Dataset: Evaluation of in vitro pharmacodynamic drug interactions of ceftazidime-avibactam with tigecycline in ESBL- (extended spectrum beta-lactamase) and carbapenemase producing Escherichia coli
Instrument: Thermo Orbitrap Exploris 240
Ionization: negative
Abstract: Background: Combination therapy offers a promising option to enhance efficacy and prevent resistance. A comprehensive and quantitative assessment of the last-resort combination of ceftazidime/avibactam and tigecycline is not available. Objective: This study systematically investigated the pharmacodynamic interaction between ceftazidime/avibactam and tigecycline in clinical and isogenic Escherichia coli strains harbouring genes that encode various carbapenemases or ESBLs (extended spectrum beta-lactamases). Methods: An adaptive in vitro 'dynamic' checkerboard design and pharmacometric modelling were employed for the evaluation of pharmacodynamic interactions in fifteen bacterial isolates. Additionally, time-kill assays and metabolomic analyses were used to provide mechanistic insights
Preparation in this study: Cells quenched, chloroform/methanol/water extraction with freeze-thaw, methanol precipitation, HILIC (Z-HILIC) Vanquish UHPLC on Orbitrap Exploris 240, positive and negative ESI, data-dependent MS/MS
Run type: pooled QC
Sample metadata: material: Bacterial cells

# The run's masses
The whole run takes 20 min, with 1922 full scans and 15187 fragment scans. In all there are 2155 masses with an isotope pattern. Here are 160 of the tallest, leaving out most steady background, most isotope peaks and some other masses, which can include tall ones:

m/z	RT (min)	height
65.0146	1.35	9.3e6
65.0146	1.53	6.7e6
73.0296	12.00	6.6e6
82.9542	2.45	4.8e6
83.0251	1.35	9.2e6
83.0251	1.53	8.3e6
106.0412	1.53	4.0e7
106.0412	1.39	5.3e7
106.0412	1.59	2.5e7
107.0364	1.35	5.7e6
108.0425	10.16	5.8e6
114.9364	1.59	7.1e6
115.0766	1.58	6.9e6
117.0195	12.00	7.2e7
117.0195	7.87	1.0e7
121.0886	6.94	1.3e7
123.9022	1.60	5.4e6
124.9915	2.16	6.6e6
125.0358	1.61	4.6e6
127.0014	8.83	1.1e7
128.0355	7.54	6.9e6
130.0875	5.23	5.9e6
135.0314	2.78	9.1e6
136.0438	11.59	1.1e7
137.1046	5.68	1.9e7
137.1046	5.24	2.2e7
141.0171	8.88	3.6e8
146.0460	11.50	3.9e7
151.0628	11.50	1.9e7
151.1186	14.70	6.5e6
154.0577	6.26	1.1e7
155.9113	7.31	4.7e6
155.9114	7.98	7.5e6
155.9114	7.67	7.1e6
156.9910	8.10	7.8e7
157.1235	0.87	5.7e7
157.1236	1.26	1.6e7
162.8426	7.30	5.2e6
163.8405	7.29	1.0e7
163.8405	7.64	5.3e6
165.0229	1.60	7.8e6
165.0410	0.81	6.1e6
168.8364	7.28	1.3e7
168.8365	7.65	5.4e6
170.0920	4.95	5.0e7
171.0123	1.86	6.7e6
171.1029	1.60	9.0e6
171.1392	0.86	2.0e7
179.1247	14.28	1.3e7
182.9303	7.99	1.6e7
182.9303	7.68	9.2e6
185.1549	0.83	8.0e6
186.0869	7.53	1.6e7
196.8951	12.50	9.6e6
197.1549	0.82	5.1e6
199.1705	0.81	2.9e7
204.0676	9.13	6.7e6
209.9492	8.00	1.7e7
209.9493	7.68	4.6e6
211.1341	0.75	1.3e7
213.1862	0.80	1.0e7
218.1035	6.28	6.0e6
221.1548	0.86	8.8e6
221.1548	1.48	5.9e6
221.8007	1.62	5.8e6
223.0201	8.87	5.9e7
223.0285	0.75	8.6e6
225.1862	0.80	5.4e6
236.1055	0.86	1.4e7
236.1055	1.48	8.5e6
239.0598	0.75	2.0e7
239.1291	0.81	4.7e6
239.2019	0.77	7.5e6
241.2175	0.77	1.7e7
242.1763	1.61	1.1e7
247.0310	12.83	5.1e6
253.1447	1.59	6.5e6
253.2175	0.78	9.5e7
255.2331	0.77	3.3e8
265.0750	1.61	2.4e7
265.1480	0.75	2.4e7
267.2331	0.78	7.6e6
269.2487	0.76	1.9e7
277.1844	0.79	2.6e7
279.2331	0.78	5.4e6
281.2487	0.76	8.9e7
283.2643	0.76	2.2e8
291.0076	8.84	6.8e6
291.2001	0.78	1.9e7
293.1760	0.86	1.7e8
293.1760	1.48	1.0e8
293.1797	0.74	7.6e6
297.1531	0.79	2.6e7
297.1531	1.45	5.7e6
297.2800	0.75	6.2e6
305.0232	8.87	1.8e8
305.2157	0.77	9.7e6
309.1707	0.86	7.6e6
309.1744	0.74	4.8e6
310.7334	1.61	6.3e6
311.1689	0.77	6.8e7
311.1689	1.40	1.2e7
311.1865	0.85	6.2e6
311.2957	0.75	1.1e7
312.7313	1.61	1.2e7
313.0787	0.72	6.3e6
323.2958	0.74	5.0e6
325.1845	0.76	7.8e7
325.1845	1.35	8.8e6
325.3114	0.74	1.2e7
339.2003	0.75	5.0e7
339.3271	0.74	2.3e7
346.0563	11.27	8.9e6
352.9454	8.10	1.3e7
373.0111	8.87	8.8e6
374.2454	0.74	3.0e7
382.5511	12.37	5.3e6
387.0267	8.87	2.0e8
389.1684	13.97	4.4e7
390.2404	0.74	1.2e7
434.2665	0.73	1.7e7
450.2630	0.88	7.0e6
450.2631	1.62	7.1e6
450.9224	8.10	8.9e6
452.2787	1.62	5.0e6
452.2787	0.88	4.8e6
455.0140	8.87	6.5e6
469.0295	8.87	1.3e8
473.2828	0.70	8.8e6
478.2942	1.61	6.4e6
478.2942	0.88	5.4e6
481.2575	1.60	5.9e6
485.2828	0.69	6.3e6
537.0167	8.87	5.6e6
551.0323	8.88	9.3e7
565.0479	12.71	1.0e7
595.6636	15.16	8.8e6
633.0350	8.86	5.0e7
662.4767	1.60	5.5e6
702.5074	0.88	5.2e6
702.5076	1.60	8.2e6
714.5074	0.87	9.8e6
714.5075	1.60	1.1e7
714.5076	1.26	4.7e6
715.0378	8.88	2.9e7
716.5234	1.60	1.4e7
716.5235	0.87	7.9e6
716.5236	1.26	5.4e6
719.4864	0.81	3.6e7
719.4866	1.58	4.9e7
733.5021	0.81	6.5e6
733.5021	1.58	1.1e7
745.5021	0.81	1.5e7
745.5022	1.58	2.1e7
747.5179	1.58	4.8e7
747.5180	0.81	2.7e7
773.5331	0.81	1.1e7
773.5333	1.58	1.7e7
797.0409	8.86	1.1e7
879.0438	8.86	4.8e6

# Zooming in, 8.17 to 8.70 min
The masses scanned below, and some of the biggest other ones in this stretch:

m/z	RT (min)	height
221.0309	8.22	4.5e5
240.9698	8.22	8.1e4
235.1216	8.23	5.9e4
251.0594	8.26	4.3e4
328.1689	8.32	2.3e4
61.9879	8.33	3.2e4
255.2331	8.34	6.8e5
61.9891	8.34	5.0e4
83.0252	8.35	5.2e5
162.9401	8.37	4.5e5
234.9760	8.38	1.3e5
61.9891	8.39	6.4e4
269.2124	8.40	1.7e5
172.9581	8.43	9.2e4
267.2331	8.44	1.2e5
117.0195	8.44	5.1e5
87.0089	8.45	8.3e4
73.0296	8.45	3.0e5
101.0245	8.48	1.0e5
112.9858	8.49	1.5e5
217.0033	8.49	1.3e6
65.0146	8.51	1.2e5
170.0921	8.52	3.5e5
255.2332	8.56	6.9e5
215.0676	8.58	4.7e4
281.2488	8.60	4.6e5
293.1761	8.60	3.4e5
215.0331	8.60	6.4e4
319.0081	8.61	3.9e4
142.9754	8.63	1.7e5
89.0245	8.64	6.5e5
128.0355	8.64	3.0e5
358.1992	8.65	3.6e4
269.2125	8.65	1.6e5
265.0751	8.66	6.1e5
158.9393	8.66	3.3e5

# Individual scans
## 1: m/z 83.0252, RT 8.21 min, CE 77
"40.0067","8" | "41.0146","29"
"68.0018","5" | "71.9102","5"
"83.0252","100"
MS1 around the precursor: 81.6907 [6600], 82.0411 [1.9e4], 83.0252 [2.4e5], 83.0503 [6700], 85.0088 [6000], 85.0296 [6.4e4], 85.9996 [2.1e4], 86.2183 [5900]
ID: Likely formula C3H4N2O ([M-H]-, ion C3H3N2O-).
Peak formulas, by exact mass: 68.0018 C2N2O-•; 83.0252 precursor
Candidates for C3H4N2O [M-H]-, with the chance of each: N-cyanoacetamide, CC(=O)NC#N (0.43); not listed (0.57)

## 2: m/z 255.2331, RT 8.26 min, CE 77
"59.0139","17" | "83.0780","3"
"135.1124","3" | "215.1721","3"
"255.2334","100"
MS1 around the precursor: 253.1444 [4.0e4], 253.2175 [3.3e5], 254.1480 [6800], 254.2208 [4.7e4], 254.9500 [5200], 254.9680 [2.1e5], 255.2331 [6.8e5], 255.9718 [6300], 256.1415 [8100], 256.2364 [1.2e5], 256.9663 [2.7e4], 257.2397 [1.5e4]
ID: Composition C16H31O2-; not identified further.
Peak formulas, by exact mass: 59.0139 C2H3O2- loss of C14H28; 255.2334 precursor
Candidates for C16H32O2 [M-H]-, with the chance of each: tetradecan-2-yl acetate, CCCCCCCCCCCCC(C)OC(C)=O (0.14); Tetradecyl acetate, CCCCCCCCCCCCCCOC(C)=O (0.06); tetradecan-6-yl acetate, CCCCCCCCC(CCCCC)OC(C)=O (0.05); tetradecan-7-yl acetate, CCCCCCCC(CCCCCC)OC(C)=O (0.05); not listed (0.70)

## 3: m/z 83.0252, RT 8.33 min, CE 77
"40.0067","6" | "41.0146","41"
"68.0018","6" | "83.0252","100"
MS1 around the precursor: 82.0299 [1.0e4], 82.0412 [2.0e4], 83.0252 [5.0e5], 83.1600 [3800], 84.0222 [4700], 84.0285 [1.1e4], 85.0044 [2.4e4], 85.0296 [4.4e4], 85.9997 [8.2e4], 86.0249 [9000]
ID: Likely formula C3H4N2O ([M-H]-, ion C3H3N2O-).
Peak formulas, by exact mass: 68.0018 C2N2O-•; 83.0252 precursor
Candidates for C3H4N2O [M-H]-, with the chance of each: N-cyanoacetamide, CC(=O)NC#N (0.43); not listed (0.57)

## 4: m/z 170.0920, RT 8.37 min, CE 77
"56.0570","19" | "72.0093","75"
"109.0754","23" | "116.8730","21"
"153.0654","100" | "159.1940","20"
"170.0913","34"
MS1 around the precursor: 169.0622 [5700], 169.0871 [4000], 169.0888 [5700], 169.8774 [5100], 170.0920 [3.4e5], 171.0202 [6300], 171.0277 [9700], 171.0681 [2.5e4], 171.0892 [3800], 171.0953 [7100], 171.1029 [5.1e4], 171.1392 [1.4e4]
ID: Losses from the precursor: NH3 to 153.0654.

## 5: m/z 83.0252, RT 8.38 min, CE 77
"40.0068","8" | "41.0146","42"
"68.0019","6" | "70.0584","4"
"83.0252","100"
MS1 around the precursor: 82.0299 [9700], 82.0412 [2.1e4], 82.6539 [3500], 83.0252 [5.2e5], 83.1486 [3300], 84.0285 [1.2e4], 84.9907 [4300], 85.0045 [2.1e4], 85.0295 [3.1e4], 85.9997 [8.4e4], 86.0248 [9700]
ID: Likely formula C3H4N2O ([M-H]-, ion C3H3N2O-).
Peak formulas, by exact mass: 68.0019 C2N2O-•; 83.0252 precursor
Candidates for C3H4N2O [M-H]-, with the chance of each: N-cyanoacetamide, CC(=O)NC#N (0.43); not listed (0.57)

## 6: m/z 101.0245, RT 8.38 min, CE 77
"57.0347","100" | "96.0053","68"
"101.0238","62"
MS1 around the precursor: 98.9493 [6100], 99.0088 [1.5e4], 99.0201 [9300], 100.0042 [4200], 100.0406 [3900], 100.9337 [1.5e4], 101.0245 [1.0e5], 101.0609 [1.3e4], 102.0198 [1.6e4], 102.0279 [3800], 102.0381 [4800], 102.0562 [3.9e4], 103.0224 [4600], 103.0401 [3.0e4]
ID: Likely formula C4H6O3 ([M-H]-, ion C4H5O3-).
Peak formulas, by exact mass: 57.0347 C3H5O- loss of CO2; 101.0238 precursor
Candidates for C4H6O3 [M-H]-, with the chance of each: Acetoacetic acid, CC(=O)CC(=O)O (0.16); Succinic acid semialdehyde, O=CCCC(=O)O (0.12); 3-hydroxy-2-methylprop-2-enoic acid, CC(=CO)C(=O)O (0.08); 2-hydroxy-2-butenoic acid, CC=C(O)C(=O)O (0.04); not listed (0.60)

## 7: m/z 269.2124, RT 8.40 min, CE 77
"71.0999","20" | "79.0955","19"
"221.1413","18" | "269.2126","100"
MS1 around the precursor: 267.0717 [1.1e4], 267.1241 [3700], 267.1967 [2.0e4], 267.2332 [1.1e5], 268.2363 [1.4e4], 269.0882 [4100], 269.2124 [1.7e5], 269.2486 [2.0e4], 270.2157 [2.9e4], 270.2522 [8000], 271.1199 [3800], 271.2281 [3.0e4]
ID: Best ion formula, uncertain: C16H29O3-.

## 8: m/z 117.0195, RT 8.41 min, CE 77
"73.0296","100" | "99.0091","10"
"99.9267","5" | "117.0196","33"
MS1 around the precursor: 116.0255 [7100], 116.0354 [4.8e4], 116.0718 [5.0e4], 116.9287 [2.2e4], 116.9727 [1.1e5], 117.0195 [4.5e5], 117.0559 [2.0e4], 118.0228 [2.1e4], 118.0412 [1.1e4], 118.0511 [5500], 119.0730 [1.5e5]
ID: Likely formula C4H6O4 ([M-H]-, ion C4H5O4-).
Peak formulas, by exact mass: 73.0296 C3H5O2- loss of CO2; 99.0091 C4H3O3- loss of H2O; 117.0196 precursor
Candidates for C4H6O4 [M-H]-, with the chance of each: Succinic acid, O=C(O)CCC(=O)O (0.37); not listed (0.63)

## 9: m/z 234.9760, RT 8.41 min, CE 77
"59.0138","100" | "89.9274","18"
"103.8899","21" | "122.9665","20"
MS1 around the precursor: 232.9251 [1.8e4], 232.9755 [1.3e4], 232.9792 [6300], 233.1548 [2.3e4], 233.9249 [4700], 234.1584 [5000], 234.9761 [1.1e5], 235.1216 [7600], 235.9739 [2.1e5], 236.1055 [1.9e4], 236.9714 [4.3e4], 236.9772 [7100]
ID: Likely inorganic or metal-containing ion. This scan alone may not settle the call.

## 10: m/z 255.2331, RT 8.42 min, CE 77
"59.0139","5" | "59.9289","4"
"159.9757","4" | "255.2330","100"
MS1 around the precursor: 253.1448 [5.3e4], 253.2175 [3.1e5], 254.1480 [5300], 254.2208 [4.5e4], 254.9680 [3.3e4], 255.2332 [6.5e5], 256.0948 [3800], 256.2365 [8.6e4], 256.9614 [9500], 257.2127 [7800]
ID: Composition C16H31O2-; not identified further.

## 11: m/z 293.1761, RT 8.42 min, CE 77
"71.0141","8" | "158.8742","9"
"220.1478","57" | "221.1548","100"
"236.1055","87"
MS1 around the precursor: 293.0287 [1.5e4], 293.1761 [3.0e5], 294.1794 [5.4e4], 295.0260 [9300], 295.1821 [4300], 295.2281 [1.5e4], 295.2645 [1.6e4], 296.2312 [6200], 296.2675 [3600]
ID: Composition C17H25O4-; not identified further.
Peak formulas, by exact mass: 71.0141 C3H3O2-; 220.1478 C14H20O2-•; 221.1548 C14H21O2- loss of C3H4O2; 236.1055 C13H16O4-•

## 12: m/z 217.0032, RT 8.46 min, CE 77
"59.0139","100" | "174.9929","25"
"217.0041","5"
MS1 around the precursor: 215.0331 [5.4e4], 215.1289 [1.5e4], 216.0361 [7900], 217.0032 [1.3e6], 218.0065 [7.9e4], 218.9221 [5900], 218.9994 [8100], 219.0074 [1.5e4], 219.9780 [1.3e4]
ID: Losses from the precursor: C2H2O to 174.9929. Formula candidates: C4H11O6P2-, score 0.37.

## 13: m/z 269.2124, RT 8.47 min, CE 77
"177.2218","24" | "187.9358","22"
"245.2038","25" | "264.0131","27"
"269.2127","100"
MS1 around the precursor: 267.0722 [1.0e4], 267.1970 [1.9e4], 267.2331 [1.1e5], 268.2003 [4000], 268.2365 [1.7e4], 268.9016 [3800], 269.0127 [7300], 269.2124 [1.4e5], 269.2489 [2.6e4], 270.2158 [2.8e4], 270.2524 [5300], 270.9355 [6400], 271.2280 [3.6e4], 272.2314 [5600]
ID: Best ion formula, uncertain: C16H29O3-.

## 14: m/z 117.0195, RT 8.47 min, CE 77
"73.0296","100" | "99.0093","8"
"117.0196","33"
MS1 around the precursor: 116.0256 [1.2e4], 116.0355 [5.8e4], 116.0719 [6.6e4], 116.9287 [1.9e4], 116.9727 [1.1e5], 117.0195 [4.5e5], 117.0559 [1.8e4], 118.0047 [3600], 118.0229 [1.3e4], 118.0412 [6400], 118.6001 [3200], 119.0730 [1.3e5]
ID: Tentatively Succinic acid, O=C(O)CCC(=O)O (C4H6O4, [M-H]-).
Peak formulas, by exact mass: 73.0296 C3H5O2- loss of CO2; 99.0093 C4H3O3- loss of H2O; 117.0196 precursor
Candidates for C4H6O4 [M-H]-, with the chance of each: Succinic acid, O=C(O)CCC(=O)O (0.50); not listed (0.50)

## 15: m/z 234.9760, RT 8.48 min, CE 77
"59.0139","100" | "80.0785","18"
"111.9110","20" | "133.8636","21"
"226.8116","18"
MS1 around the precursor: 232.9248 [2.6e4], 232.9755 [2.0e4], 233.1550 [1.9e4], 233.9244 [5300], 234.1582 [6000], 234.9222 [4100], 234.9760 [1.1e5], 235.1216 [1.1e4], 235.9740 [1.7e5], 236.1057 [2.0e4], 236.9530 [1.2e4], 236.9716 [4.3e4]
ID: Likely inorganic or metal-containing ion. This scan alone may not settle the call.

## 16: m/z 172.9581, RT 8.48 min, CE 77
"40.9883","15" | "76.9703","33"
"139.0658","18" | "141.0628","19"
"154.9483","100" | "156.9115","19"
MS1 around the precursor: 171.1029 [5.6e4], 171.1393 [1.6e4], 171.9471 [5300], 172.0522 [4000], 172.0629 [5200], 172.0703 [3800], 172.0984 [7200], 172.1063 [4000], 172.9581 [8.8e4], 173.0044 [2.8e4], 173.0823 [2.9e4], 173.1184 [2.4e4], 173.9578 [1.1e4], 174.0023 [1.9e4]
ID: Likely inorganic or metal-containing ion.

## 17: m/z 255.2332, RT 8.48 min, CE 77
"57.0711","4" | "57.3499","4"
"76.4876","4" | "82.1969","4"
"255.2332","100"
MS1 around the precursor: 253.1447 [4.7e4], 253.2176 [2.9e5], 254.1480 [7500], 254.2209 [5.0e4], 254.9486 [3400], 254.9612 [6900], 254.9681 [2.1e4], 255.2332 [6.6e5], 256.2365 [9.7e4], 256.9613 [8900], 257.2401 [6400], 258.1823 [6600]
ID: Composition C16H31O2-; not identified further. This scan alone may not settle the call.

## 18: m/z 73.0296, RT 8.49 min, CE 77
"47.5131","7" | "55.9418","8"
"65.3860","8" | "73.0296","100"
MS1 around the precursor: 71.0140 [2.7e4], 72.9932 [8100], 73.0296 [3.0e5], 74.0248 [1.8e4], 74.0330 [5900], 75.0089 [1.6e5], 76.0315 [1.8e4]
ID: Best ion formula, uncertain: C3H5O2-. This scan alone may not settle the call.

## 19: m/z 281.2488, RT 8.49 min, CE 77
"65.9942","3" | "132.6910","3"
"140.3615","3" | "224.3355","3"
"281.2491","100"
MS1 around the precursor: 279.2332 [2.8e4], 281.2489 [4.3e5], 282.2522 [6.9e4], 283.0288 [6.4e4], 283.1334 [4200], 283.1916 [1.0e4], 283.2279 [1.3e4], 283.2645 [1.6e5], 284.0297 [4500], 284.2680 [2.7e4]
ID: Best ion formula, uncertain: C18H33O2-. This scan alone may not settle the call.

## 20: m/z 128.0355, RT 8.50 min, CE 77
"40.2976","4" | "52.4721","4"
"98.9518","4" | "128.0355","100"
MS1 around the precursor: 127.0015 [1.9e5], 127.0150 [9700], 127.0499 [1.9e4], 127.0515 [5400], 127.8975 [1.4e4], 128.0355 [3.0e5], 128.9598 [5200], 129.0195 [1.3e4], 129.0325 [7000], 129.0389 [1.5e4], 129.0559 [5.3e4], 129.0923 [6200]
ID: Best ion formula, uncertain: C5H6NO3-. This scan alone may not settle the call.

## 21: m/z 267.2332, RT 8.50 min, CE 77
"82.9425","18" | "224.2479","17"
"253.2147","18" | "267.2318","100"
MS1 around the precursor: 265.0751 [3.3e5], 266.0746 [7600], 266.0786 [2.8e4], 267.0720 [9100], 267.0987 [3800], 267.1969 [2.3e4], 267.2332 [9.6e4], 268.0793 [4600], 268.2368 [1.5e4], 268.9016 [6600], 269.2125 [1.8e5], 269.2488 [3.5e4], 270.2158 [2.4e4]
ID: Best ion formula, uncertain: C17H31O2-.

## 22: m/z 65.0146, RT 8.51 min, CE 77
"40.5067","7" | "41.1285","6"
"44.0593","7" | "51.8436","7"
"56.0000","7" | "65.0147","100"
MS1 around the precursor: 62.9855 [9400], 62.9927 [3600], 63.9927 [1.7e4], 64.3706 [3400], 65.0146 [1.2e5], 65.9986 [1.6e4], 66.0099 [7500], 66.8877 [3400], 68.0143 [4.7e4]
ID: Best ion formula, uncertain: C3HN2-. This scan alone may not settle the call.

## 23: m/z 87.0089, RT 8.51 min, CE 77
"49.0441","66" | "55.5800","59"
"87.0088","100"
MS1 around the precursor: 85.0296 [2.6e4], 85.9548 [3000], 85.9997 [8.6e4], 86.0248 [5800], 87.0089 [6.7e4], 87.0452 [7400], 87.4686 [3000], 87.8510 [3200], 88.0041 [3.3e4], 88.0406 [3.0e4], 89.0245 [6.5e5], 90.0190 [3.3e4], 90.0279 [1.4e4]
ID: Best ion formula, uncertain: C3H3O3-. This scan alone may not settle the call. Some main peaks are unassigned, so the spectrum may be mixed.

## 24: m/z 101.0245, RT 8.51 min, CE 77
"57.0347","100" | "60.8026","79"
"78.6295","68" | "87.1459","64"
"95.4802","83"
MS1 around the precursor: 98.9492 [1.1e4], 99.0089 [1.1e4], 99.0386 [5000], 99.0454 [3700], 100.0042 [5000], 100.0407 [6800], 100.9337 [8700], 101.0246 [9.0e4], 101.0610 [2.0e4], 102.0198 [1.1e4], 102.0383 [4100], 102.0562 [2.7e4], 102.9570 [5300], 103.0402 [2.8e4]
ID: Composition C4H5O3-; not identified further. This scan alone may not settle the call. Some main peaks are unassigned, so the spectrum may be mixed.

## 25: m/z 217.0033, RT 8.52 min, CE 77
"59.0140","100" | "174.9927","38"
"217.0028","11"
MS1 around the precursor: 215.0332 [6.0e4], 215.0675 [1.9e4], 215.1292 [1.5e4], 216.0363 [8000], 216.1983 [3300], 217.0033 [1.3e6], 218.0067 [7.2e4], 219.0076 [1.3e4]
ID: Losses from the precursor: C2H2O to 174.9927. Formula candidates: C4H11O6P2-, score 0.43; C5H5N4O4S-, score 0.12.

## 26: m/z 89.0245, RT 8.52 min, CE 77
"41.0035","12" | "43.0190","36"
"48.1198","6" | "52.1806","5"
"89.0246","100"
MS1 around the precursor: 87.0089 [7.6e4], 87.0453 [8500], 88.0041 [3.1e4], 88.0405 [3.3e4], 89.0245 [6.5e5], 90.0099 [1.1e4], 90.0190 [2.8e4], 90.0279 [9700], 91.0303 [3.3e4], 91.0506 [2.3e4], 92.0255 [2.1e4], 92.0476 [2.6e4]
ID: Composition C3H5O3-; not identified further.
Peak formulas, by exact mass: 41.0035 C2HO- loss of CH4O2; 43.0190 C2H3O- loss of CH2O2; 89.0246 precursor

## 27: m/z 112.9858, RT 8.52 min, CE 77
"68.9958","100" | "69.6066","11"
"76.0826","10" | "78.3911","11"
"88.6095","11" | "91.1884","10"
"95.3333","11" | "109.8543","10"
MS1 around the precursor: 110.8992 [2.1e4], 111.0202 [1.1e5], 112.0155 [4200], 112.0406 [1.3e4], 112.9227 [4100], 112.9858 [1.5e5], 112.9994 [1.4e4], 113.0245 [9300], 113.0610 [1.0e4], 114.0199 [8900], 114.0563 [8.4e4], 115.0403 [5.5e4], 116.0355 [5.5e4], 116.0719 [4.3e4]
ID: Tentatively Trifluoroacetic acid, O=C(O)C(F)(F)F (C2HF3O2, [M-H]-). Class: Carboxylic acids and derivatives.
Peak formulas, by exact mass: 68.9958 CF3- loss of CO2
Candidates for C2HF3O2 [M-H]-, with the chance of each: Trifluoroacetic acid, O=C(O)C(F)(F)F (0.54); 2,2-difluoro-2-hydroxyacetyl fluoride, O=C(F)C(O)(F)F (0.10); 3,3,4-trifluorodioxetane, FC1OOC1(F)F (0.05); not listed (0.31)

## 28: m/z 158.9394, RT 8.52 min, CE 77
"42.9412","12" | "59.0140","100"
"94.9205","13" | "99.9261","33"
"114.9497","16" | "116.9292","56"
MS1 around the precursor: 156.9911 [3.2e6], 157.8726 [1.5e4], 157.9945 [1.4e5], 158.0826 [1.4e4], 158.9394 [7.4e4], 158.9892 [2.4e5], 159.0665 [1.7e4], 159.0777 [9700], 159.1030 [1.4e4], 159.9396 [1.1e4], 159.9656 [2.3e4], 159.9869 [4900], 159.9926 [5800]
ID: Likely inorganic or metal-containing ion. The spectrum may be mixed.

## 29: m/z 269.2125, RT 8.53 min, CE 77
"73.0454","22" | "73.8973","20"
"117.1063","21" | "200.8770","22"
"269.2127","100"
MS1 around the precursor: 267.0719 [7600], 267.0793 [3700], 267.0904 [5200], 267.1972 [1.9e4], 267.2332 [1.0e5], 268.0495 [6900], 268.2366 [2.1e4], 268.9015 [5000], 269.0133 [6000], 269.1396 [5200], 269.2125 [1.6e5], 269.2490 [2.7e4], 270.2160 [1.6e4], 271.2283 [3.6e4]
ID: Composition C16H29O3-; not identified further. This scan alone may not settle the call.

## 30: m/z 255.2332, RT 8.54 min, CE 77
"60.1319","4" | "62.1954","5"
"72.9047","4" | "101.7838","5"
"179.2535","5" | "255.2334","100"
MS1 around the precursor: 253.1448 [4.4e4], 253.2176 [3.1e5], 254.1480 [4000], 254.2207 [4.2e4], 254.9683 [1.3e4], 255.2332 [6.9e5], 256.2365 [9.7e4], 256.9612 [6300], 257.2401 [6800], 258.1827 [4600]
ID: Composition C16H31O2-; not identified further. This scan alone may not settle the call.

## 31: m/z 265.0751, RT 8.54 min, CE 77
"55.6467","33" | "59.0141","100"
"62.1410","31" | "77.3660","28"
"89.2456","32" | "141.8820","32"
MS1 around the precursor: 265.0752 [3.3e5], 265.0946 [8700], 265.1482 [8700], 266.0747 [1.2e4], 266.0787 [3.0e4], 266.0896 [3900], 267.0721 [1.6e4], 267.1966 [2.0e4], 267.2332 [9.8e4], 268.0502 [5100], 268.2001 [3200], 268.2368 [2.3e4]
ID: Best ion formula, uncertain: C10H17O6S-. This scan alone may not settle the call. Some main peaks are unassigned, so the spectrum may be mixed.

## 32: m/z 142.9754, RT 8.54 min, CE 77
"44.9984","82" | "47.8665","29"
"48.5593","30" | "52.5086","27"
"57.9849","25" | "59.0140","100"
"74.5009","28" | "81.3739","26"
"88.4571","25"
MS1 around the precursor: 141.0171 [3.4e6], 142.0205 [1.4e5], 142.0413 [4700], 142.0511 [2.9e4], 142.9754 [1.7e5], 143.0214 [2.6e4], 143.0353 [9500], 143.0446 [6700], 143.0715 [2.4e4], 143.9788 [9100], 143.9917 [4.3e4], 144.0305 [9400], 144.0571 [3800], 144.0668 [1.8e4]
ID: Probably not a sample metabolite as such: salt cluster ion, C3H4O4K-. This scan alone may not settle the call.

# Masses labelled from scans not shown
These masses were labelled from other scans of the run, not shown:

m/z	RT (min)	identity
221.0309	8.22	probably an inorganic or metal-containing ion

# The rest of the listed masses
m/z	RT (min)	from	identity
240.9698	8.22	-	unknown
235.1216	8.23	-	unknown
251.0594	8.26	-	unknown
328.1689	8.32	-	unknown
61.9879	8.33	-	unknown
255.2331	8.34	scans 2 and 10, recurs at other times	C16H31O2- (perhaps background, or a peak's tail)
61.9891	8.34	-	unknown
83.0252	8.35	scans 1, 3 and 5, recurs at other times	probably C3H4N2O [M-H]- (perhaps background, or a peak's tail)
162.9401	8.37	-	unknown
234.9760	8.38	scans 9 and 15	probably an inorganic or metal-containing ion
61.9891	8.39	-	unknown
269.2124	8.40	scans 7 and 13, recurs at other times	tentatively C16H29O3- (perhaps background, or a peak's tail)
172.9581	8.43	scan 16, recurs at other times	probably an inorganic or metal-containing ion (perhaps background, or a peak's tail)
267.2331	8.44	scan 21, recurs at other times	tentatively C17H31O2- (perhaps background, or a peak's tail)
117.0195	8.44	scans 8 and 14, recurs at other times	tentatively Succinic acid, C4H6O4 [M-H]- (perhaps background, or a peak's tail)
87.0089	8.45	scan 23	tentatively C3H3O3- (the spectrum may be mixed)
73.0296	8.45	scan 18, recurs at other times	tentatively C3H5O2- (perhaps background, or a peak's tail)
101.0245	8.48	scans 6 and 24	probably C4H6O3 [M-H]-
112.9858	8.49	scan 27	tentatively Trifluoroacetic acid, C2HF3O2 [M-H]-, usually a lab contaminant
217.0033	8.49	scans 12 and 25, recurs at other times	unknown (perhaps background, or a peak's tail)
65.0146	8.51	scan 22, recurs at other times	tentatively C3HN2- (perhaps background, or a peak's tail)
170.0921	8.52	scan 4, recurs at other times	unknown (perhaps background, or a peak's tail)
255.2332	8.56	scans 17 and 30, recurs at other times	probably C16H31O2- (perhaps background, or a peak's tail)
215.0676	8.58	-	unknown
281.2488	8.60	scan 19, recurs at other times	tentatively C18H33O2- (perhaps background, or a peak's tail)
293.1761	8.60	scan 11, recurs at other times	C17H25O4- (perhaps background, or a peak's tail)
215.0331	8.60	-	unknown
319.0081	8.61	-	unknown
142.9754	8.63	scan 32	probably a salt cluster ion
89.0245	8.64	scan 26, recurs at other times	C3H5O3- (perhaps background, or a peak's tail)
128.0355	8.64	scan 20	tentatively C5H6NO3-
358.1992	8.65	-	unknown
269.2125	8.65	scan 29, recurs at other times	probably C16H29O3- (perhaps background, or a peak's tail)
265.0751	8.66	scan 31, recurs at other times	tentatively C10H17O6S- (the spectrum may be mixed) (perhaps background, or a peak's tail)
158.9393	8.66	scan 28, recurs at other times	probably an inorganic or metal-containing ion (perhaps background, or a peak's tail)